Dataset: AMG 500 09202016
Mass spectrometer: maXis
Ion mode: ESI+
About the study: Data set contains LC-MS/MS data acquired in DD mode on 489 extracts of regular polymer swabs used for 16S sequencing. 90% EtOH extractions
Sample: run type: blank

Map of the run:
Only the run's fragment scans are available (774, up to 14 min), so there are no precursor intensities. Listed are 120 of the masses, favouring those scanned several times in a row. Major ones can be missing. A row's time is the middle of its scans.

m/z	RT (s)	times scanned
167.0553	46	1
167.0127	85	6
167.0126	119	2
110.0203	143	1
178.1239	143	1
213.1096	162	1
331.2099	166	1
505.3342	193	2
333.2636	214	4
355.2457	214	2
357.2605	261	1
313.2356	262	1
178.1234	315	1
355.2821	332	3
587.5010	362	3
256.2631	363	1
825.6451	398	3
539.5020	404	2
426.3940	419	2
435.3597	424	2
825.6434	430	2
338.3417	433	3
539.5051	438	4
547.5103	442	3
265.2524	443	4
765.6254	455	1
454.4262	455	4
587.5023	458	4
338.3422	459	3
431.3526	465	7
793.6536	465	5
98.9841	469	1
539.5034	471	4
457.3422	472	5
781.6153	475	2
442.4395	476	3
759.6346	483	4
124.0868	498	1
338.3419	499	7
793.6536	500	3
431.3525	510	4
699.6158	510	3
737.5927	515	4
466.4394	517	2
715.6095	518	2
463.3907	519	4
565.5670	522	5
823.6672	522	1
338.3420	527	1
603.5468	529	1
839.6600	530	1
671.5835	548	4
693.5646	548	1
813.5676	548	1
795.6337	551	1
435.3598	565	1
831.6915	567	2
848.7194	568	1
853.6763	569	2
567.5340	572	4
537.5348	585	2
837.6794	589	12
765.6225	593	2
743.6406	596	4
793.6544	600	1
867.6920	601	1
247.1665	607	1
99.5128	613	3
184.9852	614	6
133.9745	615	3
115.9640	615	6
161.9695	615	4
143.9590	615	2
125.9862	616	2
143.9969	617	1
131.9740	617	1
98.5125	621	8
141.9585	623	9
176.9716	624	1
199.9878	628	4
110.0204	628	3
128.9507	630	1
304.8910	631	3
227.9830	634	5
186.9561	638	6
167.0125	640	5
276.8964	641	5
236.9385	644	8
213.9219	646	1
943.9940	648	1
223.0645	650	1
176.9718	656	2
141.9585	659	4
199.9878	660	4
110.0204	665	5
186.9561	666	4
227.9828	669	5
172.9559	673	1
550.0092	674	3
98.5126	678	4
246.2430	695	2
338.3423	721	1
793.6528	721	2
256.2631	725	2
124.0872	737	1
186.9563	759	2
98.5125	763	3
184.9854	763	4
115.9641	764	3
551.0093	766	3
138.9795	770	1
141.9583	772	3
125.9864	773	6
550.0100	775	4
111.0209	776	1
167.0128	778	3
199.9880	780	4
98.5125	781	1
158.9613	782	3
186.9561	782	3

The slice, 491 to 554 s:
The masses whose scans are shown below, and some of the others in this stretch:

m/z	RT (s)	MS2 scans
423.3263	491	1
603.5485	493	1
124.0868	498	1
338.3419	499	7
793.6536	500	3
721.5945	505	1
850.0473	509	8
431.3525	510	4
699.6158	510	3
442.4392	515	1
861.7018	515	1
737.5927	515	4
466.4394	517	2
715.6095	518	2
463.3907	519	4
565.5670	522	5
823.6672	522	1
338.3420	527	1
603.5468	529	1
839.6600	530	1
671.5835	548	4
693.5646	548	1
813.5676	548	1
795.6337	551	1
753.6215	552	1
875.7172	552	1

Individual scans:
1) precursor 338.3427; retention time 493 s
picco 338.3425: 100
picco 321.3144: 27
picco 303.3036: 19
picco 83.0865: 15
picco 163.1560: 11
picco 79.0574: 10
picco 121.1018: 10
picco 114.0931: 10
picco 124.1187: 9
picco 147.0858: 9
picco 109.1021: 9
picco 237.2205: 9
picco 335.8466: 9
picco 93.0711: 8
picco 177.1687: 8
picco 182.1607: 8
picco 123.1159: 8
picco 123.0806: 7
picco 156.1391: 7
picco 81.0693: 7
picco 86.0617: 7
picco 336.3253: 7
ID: Probably FA 22:1 amide, C22H43NO, as [M+H]+.

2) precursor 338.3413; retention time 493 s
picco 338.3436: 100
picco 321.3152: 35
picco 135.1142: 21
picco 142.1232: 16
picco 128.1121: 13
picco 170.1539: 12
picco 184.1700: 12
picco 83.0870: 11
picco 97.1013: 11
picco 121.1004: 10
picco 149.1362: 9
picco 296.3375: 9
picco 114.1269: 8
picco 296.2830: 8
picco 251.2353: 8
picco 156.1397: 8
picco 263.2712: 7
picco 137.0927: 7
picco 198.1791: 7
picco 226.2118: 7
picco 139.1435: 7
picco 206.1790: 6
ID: Probably FA 22:1 amide, C22H43NO, as [M+H]+.

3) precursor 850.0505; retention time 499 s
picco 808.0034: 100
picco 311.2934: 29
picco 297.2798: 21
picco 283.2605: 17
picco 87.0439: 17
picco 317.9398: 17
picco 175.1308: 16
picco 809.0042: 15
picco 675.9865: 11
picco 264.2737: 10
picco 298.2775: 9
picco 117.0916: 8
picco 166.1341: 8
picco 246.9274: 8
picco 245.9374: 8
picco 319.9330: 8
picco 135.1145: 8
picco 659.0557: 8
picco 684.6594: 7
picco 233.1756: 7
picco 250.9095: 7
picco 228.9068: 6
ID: Mass differences fit C3H6 to 808.0034. No formula scored well. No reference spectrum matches.

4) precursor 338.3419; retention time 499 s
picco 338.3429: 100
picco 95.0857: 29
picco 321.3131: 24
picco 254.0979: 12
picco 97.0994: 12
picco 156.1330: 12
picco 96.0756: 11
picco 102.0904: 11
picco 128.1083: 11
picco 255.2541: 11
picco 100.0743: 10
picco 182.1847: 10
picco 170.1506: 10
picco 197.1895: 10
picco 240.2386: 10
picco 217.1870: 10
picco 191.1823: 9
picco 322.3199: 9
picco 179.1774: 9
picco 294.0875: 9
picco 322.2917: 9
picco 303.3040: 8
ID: Ion C22H44NO+, likely [M+H]+ of C22H43NO; structure open.

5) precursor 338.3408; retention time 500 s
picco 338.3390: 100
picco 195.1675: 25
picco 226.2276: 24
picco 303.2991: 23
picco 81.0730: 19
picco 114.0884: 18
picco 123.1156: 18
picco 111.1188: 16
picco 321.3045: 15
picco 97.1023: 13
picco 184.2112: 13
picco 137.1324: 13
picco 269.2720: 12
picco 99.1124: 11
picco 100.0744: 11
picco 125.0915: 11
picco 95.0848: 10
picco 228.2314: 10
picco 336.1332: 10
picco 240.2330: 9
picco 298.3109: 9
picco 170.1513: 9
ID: Best ion formula, uncertain: C22H44NO+. A better scan would help confirm this.

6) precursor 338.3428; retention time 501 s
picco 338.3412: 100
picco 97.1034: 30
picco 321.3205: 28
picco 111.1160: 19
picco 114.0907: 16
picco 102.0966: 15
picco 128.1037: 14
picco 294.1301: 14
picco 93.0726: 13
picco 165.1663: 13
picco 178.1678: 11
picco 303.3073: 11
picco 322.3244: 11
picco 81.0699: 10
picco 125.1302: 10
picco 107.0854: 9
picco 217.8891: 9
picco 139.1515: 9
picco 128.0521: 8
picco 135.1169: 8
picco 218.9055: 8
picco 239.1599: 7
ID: Ion formula C22H44NO+; adduct and structure open.

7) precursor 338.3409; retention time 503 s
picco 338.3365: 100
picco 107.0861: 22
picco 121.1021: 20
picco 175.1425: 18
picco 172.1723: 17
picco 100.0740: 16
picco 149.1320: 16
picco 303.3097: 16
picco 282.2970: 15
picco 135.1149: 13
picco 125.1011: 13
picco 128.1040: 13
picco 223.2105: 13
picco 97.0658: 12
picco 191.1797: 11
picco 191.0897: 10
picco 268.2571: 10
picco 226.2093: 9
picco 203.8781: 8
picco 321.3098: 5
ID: No formula scored well. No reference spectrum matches.

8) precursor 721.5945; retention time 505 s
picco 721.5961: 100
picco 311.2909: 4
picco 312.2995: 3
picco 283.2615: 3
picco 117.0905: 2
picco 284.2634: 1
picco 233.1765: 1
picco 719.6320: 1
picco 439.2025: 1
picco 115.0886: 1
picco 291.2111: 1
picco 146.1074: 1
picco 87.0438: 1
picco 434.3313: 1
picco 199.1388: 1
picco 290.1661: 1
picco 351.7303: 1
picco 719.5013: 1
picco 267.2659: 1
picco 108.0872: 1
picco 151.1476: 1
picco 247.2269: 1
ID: Ion formula C42H82NaO7+; adduct and structure open. This ion alone may not settle the call.

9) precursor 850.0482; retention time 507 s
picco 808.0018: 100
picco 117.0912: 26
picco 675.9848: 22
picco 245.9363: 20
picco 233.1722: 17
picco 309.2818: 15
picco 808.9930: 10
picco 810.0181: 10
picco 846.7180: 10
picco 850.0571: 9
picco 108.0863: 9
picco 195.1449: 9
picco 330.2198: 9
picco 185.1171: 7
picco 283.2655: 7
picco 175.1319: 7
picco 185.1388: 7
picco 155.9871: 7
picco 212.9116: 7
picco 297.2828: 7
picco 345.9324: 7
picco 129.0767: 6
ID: Mass differences fit C3H6 to 808.0018. No formula scored well. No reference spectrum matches.

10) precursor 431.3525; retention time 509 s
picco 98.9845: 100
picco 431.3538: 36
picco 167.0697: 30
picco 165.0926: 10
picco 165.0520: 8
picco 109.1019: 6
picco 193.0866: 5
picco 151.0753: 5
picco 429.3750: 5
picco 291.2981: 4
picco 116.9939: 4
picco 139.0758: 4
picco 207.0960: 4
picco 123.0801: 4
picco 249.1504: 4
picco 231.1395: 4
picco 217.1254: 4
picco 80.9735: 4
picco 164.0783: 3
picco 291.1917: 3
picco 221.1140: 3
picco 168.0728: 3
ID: Best ion formula, uncertain: C28H47O3+. A better scan would help confirm this. Much of the strong signal is not assigned to this ion.

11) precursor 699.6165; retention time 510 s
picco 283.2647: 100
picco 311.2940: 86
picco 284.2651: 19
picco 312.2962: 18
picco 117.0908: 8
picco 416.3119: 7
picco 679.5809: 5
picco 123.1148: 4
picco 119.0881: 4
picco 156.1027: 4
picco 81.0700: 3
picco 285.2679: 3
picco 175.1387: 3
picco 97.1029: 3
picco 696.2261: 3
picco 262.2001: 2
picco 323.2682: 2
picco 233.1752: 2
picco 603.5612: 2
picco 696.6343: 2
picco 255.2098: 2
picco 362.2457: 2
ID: Ion formula C42H83O7+; adduct and structure open.

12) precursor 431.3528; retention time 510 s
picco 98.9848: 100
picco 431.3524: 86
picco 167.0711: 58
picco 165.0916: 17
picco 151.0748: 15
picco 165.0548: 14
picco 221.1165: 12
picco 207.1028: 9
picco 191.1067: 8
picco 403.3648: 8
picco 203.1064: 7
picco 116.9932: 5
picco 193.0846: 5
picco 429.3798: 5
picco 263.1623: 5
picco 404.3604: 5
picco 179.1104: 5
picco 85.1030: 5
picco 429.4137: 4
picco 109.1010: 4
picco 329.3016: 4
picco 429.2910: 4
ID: Best ion formula, uncertain: C28H47O3+. A better scan would help confirm this.
Fragment ions: 151.0748: C9H11O2+; 165.0548: C9H9O3+; 165.0916: C10H13O2+; 167.0711: C9H11O3+; 191.1067: C12H15O2+; 193.0846: C11H13O3+; 203.1064: C13H15O2+; 221.1165: C13H17O3+; 263.1623: C16H23O3+; 431.3524: C28H47O3+ precursor

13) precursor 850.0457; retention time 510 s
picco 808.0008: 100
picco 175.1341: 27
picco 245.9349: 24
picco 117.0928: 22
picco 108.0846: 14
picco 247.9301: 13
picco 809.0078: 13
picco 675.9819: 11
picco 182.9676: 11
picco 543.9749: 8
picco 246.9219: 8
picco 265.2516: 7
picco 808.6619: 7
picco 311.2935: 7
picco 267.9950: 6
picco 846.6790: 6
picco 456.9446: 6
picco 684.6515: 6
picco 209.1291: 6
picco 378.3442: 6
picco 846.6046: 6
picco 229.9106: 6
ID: Mass differences fit C3H6 to 808.0008. No formula scored well. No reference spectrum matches.

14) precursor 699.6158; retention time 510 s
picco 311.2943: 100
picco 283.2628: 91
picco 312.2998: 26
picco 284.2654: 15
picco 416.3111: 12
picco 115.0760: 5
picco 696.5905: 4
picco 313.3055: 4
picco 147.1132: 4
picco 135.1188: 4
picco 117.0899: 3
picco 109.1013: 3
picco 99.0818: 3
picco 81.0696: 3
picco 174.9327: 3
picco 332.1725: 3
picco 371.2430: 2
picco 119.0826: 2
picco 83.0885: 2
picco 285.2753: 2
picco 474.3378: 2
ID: Tentatively CCCCCCCCCCCCCCCCCC(=O)OCCOCCOCCOCCOC(=O)CCCCCCCCCCCCCCC or a related isomer (C42H82O7, [M+H]+).
Fragment ions: 115.0760: C6H11O2+; 283.2628: C18H35O2+; 311.2943: C20H39O2+

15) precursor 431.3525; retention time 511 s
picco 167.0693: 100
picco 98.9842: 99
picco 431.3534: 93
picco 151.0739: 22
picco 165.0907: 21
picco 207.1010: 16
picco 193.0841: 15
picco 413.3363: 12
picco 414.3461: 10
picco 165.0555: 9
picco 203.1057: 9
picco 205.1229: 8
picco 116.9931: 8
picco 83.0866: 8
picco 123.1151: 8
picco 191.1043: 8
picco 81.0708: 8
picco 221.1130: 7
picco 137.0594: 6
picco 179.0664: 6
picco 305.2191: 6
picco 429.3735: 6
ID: Best ion formula, uncertain: C28H47O3+. A better scan would help confirm this.

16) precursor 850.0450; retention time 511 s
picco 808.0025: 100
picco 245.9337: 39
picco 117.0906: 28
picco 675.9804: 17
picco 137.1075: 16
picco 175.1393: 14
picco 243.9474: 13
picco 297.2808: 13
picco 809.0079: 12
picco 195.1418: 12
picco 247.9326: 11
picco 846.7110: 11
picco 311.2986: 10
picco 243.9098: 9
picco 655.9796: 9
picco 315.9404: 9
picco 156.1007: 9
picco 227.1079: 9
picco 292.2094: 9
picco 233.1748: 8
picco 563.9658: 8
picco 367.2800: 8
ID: No formula scored well. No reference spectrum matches.

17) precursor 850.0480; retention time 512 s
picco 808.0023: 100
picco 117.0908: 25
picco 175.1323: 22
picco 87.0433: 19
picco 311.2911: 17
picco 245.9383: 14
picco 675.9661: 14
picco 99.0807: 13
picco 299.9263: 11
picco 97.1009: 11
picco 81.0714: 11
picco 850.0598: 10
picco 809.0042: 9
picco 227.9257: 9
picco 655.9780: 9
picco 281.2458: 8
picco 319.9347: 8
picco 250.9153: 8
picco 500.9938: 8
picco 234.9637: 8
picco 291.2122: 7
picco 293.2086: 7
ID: Mass differences fit C3H6 to 808.0023. No formula scored well. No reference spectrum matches.

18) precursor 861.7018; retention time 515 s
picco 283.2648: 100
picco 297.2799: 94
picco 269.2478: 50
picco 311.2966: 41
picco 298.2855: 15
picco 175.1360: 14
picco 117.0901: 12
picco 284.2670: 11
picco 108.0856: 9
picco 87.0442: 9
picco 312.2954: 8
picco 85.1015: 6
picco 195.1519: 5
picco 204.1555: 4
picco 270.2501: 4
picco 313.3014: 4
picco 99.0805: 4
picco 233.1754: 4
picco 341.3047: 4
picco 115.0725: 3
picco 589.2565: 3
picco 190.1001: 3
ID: No formula scored well. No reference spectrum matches.

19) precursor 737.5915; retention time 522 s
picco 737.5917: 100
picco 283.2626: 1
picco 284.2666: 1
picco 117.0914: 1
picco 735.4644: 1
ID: Best ion formula, uncertain: C44H81O8+.
Ranked candidates for C44H80O8 [M+H]+: bis(2-octadecoxy-2-oxoethyl) (E)-but-2-enedioate, CCCCCCCCCCCCCCCCCCOC(=O)COC(=O)C=CC(=O)OCC(=O)OCCCCCCCCCCCCCCCCCC (0.10); something else (0.90)
Fragment ions: 117.0914: C6H13O2+; 283.2626: C18H35O2+; 737.5917: C44H81O8+ precursor

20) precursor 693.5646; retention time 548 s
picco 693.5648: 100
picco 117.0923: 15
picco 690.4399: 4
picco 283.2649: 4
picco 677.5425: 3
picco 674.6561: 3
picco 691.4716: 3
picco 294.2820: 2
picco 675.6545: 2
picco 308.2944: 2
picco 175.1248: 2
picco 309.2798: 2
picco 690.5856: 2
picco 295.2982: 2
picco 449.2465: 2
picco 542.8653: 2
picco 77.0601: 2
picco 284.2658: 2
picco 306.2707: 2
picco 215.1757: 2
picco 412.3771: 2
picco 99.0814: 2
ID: No formula scored well. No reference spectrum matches.

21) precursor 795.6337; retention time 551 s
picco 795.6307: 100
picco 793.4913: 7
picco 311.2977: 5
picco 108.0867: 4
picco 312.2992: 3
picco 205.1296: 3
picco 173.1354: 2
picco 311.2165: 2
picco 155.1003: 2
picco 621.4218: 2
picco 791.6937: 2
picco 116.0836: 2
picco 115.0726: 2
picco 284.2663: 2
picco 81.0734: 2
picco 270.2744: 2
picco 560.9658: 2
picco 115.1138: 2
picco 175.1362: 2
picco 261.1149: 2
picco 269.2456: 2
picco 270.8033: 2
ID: No formula scored well. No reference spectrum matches.

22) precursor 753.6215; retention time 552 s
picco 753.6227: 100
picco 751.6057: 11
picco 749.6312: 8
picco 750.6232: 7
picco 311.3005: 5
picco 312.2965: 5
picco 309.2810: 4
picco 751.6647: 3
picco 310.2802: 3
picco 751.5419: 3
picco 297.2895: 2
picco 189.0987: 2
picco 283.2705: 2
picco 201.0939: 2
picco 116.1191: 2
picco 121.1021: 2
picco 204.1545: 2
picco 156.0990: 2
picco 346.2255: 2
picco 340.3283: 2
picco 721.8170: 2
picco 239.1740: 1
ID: No formula scored well. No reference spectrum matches.

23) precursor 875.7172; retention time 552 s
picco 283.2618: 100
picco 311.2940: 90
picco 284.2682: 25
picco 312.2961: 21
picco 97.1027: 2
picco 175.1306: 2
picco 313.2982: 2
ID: Tentatively CCCCCCCCCCCCCCCCCC(=O)OCCOCCOCCOCCOCCOCCOCCOCCOC(=O)CCCCCCCCCCCCCCC or a related isomer (C50H98O11, [M+H]+).
Ranked candidates for C50H98O11 [M+H]+: CCCCCCCCCCCCCCCCCC(=O)OCCOCCOCCOCCOCCOCCOCCOCCOC(=O)CCCCCCCCCCCCCCC (0.40); something else (0.60)
Fragment ions: 283.2618: C18H35O2+; 311.2940: C20H39O2+

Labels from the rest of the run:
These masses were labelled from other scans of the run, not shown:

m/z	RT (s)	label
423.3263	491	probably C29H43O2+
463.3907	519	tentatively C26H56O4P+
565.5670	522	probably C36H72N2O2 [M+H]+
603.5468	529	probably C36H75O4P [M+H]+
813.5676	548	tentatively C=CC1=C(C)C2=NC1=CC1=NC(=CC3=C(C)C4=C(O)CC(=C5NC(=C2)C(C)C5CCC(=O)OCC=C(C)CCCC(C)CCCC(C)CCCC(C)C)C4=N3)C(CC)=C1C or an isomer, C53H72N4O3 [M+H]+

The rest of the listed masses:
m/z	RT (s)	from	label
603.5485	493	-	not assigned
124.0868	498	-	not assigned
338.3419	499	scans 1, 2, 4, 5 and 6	likely FA 22:1 amide, C22H43NO [M+H]+, usually a lab contaminant
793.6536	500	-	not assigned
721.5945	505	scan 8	probably C42H82NaO7+
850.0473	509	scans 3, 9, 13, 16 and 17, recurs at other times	not assigned (perhaps background, or a peak's tail)
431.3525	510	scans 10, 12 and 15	tentatively C28H47O3+ (the spectrum may be mixed)
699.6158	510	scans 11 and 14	tentatively CCCCCCCCCCCCCCCCCC(=O)OCCOCCOCCOCCOC(=O)CCCCCCCCCCCCCCC or an isomer, C42H82O7 [M+H]+, usually a lab contaminant
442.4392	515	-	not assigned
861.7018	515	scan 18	not assigned
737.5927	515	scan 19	tentatively C44H81O8+
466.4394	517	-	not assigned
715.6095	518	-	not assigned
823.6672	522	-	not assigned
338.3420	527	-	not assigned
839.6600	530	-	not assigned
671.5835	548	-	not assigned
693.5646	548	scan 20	not assigned
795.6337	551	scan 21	not assigned
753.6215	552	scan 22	not assigned
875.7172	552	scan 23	tentatively CCCCCCCCCCCCCCCCCC(=O)OCCOCCOCCOCCOCCOCCOCCOCCOC(=O)CCCCCCCCCCCCCCC or an isomer, C50H98O11 [M+H]+, usually a lab contaminant